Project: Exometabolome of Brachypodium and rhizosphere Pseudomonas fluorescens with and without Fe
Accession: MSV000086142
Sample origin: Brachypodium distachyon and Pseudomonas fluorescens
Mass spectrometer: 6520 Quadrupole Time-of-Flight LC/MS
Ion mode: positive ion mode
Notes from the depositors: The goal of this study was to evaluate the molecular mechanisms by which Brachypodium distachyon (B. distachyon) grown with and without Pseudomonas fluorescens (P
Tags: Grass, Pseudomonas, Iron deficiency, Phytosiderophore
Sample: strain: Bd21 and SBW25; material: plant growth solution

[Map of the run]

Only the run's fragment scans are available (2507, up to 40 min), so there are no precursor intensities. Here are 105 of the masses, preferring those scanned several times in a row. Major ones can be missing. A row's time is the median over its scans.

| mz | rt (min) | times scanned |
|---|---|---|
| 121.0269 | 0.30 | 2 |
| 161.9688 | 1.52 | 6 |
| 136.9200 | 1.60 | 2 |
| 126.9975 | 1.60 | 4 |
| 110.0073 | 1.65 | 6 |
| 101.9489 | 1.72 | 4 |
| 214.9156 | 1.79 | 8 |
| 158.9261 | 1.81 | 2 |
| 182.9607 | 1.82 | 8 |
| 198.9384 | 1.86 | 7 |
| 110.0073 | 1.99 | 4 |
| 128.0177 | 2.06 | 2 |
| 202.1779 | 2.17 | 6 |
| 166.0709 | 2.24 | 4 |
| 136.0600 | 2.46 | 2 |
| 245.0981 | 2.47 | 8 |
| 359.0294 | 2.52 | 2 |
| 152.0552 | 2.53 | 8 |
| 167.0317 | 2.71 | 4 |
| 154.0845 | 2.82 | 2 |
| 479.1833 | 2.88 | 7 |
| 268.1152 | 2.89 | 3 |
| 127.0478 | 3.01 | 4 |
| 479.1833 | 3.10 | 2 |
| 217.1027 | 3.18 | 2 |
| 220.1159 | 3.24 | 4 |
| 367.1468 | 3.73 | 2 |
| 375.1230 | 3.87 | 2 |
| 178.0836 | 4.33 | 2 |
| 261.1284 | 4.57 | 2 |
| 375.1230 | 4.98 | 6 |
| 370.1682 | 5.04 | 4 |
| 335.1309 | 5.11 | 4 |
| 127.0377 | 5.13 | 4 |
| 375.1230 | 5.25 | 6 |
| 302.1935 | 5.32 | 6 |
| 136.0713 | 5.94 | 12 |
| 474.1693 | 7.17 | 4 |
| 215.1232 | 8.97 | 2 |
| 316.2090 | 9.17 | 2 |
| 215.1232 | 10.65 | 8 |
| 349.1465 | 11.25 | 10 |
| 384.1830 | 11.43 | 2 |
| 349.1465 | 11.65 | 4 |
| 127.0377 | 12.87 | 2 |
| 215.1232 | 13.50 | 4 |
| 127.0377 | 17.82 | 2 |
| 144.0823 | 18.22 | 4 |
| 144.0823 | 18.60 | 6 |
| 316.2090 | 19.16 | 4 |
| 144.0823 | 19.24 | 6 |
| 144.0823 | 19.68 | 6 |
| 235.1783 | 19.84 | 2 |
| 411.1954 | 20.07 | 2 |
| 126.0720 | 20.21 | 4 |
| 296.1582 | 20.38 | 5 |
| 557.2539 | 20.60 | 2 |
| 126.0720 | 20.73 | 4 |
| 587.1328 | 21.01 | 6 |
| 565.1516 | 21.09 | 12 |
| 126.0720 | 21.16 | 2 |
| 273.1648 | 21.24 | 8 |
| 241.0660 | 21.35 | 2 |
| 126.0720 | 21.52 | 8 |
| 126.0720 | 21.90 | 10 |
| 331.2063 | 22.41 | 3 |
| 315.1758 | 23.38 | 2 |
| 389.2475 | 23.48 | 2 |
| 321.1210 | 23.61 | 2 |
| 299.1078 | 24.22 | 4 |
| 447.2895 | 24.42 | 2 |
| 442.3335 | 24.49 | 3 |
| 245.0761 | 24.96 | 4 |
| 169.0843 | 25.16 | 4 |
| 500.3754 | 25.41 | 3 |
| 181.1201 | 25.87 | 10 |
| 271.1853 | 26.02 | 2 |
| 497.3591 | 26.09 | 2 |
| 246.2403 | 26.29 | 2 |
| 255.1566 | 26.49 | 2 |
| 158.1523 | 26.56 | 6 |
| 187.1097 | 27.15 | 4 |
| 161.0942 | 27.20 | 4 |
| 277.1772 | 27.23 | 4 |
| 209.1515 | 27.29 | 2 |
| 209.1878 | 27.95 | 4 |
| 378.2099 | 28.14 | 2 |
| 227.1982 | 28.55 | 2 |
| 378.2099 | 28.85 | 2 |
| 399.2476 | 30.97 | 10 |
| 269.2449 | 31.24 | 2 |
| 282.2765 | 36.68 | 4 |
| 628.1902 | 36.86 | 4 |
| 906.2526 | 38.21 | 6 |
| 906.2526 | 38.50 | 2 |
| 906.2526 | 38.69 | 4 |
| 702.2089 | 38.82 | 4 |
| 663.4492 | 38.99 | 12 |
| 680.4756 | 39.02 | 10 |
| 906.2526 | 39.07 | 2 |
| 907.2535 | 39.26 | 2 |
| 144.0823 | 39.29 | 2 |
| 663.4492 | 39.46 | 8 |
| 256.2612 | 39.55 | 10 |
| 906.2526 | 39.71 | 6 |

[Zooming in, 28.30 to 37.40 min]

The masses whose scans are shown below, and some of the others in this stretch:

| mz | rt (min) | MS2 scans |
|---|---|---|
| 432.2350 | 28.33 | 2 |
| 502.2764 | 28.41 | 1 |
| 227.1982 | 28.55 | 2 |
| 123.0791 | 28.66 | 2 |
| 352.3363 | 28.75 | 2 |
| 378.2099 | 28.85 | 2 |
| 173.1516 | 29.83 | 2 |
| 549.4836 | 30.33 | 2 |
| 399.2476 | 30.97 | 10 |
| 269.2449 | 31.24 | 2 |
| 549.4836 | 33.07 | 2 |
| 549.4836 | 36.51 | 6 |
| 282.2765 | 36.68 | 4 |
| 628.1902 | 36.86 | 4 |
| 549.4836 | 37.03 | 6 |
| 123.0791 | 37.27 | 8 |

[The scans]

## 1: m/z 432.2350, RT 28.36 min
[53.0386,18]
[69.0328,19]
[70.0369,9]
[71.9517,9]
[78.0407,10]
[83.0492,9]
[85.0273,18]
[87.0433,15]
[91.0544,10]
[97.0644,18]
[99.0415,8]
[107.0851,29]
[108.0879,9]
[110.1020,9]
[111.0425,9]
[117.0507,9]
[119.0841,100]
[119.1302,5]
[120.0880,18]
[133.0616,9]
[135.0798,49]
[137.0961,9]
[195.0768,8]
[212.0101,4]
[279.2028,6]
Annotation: C24H34NO6+; most likely C24H30O6 as [M+NH4]+. No structure assigned. This scan alone may not settle the call. Estimated probability 0.77.
Chance of each structure for C24H30O6 [M+NH4]+: Eplerenone, COC(=O)C1C=C2CC(=O)CCC2(C)C23OC2CC2(C)C(CCC24CCC(=O)O4)C13: 6% | Dimethyldibenzylidene sorbitol, Cc1ccc(C2OC3COC(c4ccc(C)c(C)c4)OC3C(C(O)CO)O2)cc1C: 4% | CCc1ccc(C2OC3COC(c4ccc(CC)cc4)OC3C(C(O)CO)O2)cc1: 3% | none of these: 87%
Assigned peaks: 53.0386 C4H5+ | 69.0328 C4H5O+ | 83.0492 C5H7O+ | 85.0273 C4H5O2+ | 87.0433 C4H7O2+ | 91.0544 C7H7+ | 97.0644 C6H9O+ | 107.0851 C8H11+ | 111.0425 C6H7O2+ | 119.0841 C9H11+ | 135.0798 C9H11O+

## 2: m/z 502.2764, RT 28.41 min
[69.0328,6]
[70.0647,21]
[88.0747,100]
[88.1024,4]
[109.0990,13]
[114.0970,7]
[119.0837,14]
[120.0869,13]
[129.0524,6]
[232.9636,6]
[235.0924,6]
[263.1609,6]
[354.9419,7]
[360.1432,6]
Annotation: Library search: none. No confident formula. By mass alone: 88.0747 C4H10NO+, 70.0647 C4H8N+. Often a marker: 70.0647 (proline immonium); isomers are possible.

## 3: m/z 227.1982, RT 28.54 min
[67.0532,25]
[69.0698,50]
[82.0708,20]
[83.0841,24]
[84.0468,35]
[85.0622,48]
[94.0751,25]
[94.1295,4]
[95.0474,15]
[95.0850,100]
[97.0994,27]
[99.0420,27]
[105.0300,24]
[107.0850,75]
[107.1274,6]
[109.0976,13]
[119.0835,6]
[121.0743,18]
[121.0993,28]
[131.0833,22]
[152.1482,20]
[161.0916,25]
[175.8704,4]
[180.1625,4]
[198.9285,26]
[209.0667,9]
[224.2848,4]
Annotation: Tentative composition C14H27O2+. Estimated probability 0.88.
Chance of each structure: 9E-Dodecenyl acetate, CCC=CCCCCCCCCOC(C)=O as [M+H]+: 9% | hydroxytetradecanoate, CCCCCCCCCCCC(O)CC(=O)O as [M+H-H2O]+: 3% | none of these: 88%
Assigned peaks: 67.0532 C5H7+ | 69.0698 C5H9+ | 83.0841 C6H11+ | 95.0474 C6H7O+ | 95.0850 C7H11+ | 97.0994 C7H13+ | 107.0850 C8H11+ | 119.0835 C9H11+ | 121.0993 C9H13+

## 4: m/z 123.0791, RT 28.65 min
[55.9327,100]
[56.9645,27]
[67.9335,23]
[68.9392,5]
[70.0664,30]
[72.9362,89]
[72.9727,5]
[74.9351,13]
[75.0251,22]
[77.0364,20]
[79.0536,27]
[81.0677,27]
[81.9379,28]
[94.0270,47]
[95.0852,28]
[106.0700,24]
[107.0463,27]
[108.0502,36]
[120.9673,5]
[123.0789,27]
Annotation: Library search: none. No confident formula. Precursor loses CO to 95.0852, C2H2O to 81.0677, C2H6O to 77.0364. By mass alone: 95.0852 C7H11+, 79.0536 C6H7+.

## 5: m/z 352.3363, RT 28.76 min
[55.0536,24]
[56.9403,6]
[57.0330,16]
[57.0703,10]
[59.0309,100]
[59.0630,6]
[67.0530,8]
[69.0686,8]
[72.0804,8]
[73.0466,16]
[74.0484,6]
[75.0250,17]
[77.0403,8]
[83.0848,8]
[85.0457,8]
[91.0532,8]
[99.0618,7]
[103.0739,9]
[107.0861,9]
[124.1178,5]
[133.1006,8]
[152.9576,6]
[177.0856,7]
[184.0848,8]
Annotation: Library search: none. No confident formula. By mass alone: 133.1006 C10H13+, 91.0532 C7H7+, 83.0848 C6H11+, 72.0804 C4H10N+, 69.0686 C5H9+, 67.0530 C5H7+, 57.0703 C4H9+, 57.0330 C3H5O+, 55.0536 C4H7+.

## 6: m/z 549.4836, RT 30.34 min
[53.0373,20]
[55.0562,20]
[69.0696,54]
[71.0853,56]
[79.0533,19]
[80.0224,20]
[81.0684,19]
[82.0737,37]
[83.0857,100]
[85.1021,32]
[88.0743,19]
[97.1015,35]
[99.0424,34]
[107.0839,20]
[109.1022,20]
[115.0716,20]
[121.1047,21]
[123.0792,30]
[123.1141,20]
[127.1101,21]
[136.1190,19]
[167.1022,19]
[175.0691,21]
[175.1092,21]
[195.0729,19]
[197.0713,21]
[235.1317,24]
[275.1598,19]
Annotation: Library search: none. No confident formula. By mass alone: 107.0839 C8H11+, 88.0743 C4H10NO+, 83.0857 C6H11+, 79.0533 C6H7+, 71.0853 C5H11+, 69.0696 C5H9+.

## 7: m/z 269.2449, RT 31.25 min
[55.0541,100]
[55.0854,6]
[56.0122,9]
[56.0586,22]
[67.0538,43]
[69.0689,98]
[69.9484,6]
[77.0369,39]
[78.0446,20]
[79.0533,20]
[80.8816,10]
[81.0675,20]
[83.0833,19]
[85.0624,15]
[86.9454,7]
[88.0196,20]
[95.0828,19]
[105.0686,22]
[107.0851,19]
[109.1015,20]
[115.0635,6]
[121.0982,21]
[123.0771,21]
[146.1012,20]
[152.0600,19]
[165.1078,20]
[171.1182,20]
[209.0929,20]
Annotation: The ion is C17H33O2+. Estimated probability 0.92.
Assigned peaks: 55.0541 C4H7+ | 67.0538 C5H7+ | 69.0689 C5H9+ | 77.0369 C6H5+ | 79.0533 C6H7+ | 105.0686 C8H9+ | 107.0851 C8H11+

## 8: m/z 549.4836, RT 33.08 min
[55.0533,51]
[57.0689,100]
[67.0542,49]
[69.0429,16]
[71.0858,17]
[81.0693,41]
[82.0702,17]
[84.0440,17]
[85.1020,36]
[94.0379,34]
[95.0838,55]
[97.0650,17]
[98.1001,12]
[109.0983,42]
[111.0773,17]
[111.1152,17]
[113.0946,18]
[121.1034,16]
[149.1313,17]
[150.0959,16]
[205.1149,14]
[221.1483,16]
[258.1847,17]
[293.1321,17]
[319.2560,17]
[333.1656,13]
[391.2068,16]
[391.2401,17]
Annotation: Tentative composition C35H65O4+. Estimated probability 0.86. Class: Glycerolipids.
Assigned peaks: 55.0533 C4H7+ | 57.0689 C4H9+ | 67.0542 C5H7+ | 71.0858 C5H11+ | 81.0693 C6H9+ | 95.0838 C7H11+ | 97.0650 C6H9O+ | 111.1152 C8H15+ | 113.0946 C7H13O+ | 149.1313 C11H17+

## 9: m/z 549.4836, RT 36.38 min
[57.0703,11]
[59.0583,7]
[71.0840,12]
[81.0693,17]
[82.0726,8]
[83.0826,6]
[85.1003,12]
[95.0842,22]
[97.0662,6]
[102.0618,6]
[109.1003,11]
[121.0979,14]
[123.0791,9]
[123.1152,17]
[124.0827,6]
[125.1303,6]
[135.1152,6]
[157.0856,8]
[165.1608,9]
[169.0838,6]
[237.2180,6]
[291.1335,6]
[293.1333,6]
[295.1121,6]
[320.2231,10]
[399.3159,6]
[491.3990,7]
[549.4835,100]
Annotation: Tentative composition C35H65O4+.

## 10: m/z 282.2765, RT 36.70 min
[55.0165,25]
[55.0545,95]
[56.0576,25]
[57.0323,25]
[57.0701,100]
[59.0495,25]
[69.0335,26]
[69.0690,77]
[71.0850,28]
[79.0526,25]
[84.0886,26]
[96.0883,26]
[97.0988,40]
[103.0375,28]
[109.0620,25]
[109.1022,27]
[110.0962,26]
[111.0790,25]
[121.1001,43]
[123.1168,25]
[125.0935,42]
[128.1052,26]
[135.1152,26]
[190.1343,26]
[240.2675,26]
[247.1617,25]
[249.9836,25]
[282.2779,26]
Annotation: C18H36NO+; most likely C18H35NO as [M+H]+. No structure assigned. Estimated probability 1.00.
Assigned peaks: 55.0165 C3H3O+ | 55.0545 C4H7+ | 57.0323 C3H5O+ | 57.0701 C4H9+ | 59.0495 C3H7O+ | 69.0335 C4H5O+ | 69.0690 C5H9+ | 71.0850 C5H11+ | 79.0526 C6H7+ | 110.0962 C7H12N+ | 111.0790 C7H11O+ | 121.1001 C9H13+ | 123.1168 C9H15+ | 128.1052 C7H14NO+ | 135.1152 C10H15+ | 240.2675 C16H34N+ | 282.2779 C18H36NO+ precursor

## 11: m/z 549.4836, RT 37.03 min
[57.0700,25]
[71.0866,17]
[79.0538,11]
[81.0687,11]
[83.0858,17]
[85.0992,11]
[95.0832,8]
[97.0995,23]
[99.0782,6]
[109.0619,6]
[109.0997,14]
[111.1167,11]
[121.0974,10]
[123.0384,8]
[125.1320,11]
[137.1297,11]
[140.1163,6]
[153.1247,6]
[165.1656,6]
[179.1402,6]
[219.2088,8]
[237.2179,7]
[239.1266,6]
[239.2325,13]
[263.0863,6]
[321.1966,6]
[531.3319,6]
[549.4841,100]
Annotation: Tentative composition C35H65O4+.

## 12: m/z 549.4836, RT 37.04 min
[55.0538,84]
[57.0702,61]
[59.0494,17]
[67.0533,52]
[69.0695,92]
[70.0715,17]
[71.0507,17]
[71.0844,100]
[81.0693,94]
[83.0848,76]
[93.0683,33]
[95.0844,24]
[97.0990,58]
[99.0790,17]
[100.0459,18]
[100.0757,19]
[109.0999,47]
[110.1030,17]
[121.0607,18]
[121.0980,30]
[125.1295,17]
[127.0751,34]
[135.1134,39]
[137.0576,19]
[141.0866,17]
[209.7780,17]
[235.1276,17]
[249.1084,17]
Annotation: Tentative composition C35H65O4+. Estimated probability 0.57.
Assigned peaks: 55.0538 C4H7+ | 57.0702 C4H9+ | 59.0494 C3H7O+ | 67.0533 C5H7+ | 69.0695 C5H9+ | 71.0844 C5H11+ | 81.0693 C6H9+ | 83.0848 C6H11+ | 93.0683 C7H9+ | 95.0844 C7H11+ | 99.0790 C6H11O+ | 109.0999 C8H13+ | 127.0751 C7H11O2+ | 137.0576 C8H9O2+

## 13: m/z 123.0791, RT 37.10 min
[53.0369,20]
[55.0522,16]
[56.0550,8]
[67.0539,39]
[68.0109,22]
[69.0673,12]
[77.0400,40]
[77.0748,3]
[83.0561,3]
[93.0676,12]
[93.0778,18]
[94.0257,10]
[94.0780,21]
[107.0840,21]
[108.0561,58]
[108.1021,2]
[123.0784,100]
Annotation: C8H11O+; most likely C8H10O as [M+H]+. No structure assigned.

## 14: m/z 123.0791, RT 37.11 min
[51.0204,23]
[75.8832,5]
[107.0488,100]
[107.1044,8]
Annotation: C8H11O+; most likely C8H10O as [M+H]+. No structure assigned. Estimated probability 0.81.
Chance of each structure for C8H10O [M+H]+: 2-Ethylphenol, CCc1ccccc1O: 25% | 3,4-Xylenol, Cc1ccc(O)cc1C: 9% | 2-Phenylethanol, OCCc1ccccc1: 8% | none of these: 58%
Assigned peaks: 107.0488 C7H7O+

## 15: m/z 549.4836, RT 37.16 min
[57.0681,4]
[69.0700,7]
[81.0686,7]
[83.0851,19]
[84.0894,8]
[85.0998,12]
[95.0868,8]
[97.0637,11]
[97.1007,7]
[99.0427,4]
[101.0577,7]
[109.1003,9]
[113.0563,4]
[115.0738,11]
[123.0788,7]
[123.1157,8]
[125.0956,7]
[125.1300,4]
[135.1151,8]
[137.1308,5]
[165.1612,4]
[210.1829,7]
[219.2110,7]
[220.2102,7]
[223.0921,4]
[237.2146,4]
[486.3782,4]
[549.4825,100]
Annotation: Tentative composition C35H65O4+.
Assigned peaks: 69.0700 C5H9+ | 81.0686 C6H9+ | 83.0851 C6H11+ | 85.0998 C6H13+ | 97.0637 C6H9O+ | 97.1007 C7H13+ | 99.0427 C5H7O2+ | 109.1003 C8H13+ | 115.0738 C6H11O2+ | 123.0788 C8H11O+ | 123.1157 C9H15+ | 125.0956 C8H13O+ | 135.1151 C10H15+ | 137.1308 C10H17+ | 549.4825 C35H65O4+ precursor

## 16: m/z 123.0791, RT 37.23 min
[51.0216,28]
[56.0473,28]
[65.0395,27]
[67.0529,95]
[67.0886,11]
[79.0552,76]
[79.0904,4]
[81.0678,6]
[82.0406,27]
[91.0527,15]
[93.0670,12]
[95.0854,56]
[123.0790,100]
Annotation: C8H11O+; most likely C8H10O as [M+H]+. No structure assigned. Estimated probability 0.71.
Chance of each structure for C8H10O [M+H]+: 5-cyclopropylpent-2-en-4-yn-1-ol, OCC=CC#CC1CC1: 9% | cyclohepta-2,4-diene-1-carbaldehyde, O=CC1C=CC=CCC1: 3% | none of these: 88%
Assigned peaks: 51.0216 C4H3+ | 67.0529 C5H7+ | 91.0527 C7H7+ | 95.0854 C7H11+ | 123.0790 C8H11O+ precursor

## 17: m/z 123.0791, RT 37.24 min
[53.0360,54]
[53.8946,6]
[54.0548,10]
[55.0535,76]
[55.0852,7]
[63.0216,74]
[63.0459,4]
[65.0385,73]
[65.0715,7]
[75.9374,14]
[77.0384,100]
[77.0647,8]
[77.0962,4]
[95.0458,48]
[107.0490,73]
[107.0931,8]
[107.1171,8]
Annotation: C8H11O+; most likely C8H10O as [M+H]+. No structure assigned. Estimated probability 0.85.
Chance of each structure for C8H10O [M+H]+: 4-Ethylphenol, CCc1ccc(O)cc1: 29% | 4-Methylanisole, COc1ccc(C)cc1: 7% | Ethyl phenyl ether, CCOc1ccccc1: 4% | none of these: 60%
Assigned peaks: 55.0535 C4H7+ | 63.0216 C5H3+ | 65.0385 C5H5+ | 77.0384 C6H5+ | 107.0490 C7H7O+

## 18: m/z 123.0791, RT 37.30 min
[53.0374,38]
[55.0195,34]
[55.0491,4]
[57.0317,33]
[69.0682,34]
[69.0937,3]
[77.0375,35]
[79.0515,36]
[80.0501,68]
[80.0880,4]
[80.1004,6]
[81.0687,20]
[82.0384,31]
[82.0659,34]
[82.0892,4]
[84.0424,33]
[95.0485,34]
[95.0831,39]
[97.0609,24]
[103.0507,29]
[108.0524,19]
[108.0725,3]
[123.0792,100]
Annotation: Tentative composition C8H11O+. Much of the strong signal is not assigned to this ion.

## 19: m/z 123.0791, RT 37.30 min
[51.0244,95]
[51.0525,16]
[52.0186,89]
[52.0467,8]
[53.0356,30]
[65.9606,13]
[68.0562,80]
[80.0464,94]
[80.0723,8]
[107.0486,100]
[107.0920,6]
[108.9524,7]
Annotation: The ion is C8H11O+. This scan alone may not settle the call. Much of the strong signal is not assigned to this ion.

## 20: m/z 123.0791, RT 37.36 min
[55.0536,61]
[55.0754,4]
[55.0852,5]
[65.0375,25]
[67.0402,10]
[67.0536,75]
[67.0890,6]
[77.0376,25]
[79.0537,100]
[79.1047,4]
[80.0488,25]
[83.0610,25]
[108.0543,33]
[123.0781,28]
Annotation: Tentative composition C8H11O+. Estimated probability 0.90.
Assigned peaks: 55.0536 C4H7+ | 65.0375 C5H5+ | 67.0536 C5H7+ | 77.0376 C6H5+ | 79.0537 C6H7+ | 123.0781 C8H11O+ precursor

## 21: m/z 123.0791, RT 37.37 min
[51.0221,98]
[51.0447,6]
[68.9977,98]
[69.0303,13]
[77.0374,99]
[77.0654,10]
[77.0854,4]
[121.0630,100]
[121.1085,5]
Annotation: C8H11O+; most likely C8H10O as [M+H]+. No structure assigned. Much of the strong signal is not assigned to this ion.

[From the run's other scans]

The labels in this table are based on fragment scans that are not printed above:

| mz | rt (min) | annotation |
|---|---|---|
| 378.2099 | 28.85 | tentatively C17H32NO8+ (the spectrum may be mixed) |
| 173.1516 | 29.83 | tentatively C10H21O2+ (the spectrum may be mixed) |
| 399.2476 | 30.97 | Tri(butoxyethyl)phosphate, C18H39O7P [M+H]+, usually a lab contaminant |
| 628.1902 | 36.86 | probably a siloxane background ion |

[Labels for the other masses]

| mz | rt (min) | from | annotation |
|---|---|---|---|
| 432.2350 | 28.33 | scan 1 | probably C24H30O6 [M+NH4]+ |
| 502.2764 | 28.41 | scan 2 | unassigned |
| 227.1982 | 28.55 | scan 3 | tentatively C14H27O2+ |
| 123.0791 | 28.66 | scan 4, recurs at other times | unassigned (perhaps background, or a peak's tail) |
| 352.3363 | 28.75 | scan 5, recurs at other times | unassigned (perhaps background, or a peak's tail) |
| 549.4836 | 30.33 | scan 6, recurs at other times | unassigned (perhaps background, or a peak's tail) |
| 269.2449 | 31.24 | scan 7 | C17H33O2+ |
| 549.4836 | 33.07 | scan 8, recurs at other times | tentatively C35H65O4+ (perhaps background, or a peak's tail) |
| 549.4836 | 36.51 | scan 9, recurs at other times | tentatively C35H65O4+ (perhaps background, or a peak's tail) |
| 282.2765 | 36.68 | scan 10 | probably C18H35NO [M+H]+ |
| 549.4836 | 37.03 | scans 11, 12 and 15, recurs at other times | tentatively C35H65O4+ (perhaps background, or a peak's tail) |
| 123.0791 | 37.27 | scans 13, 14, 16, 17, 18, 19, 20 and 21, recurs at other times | probably C8H10O [M+H]+ (perhaps background, or a peak's tail) |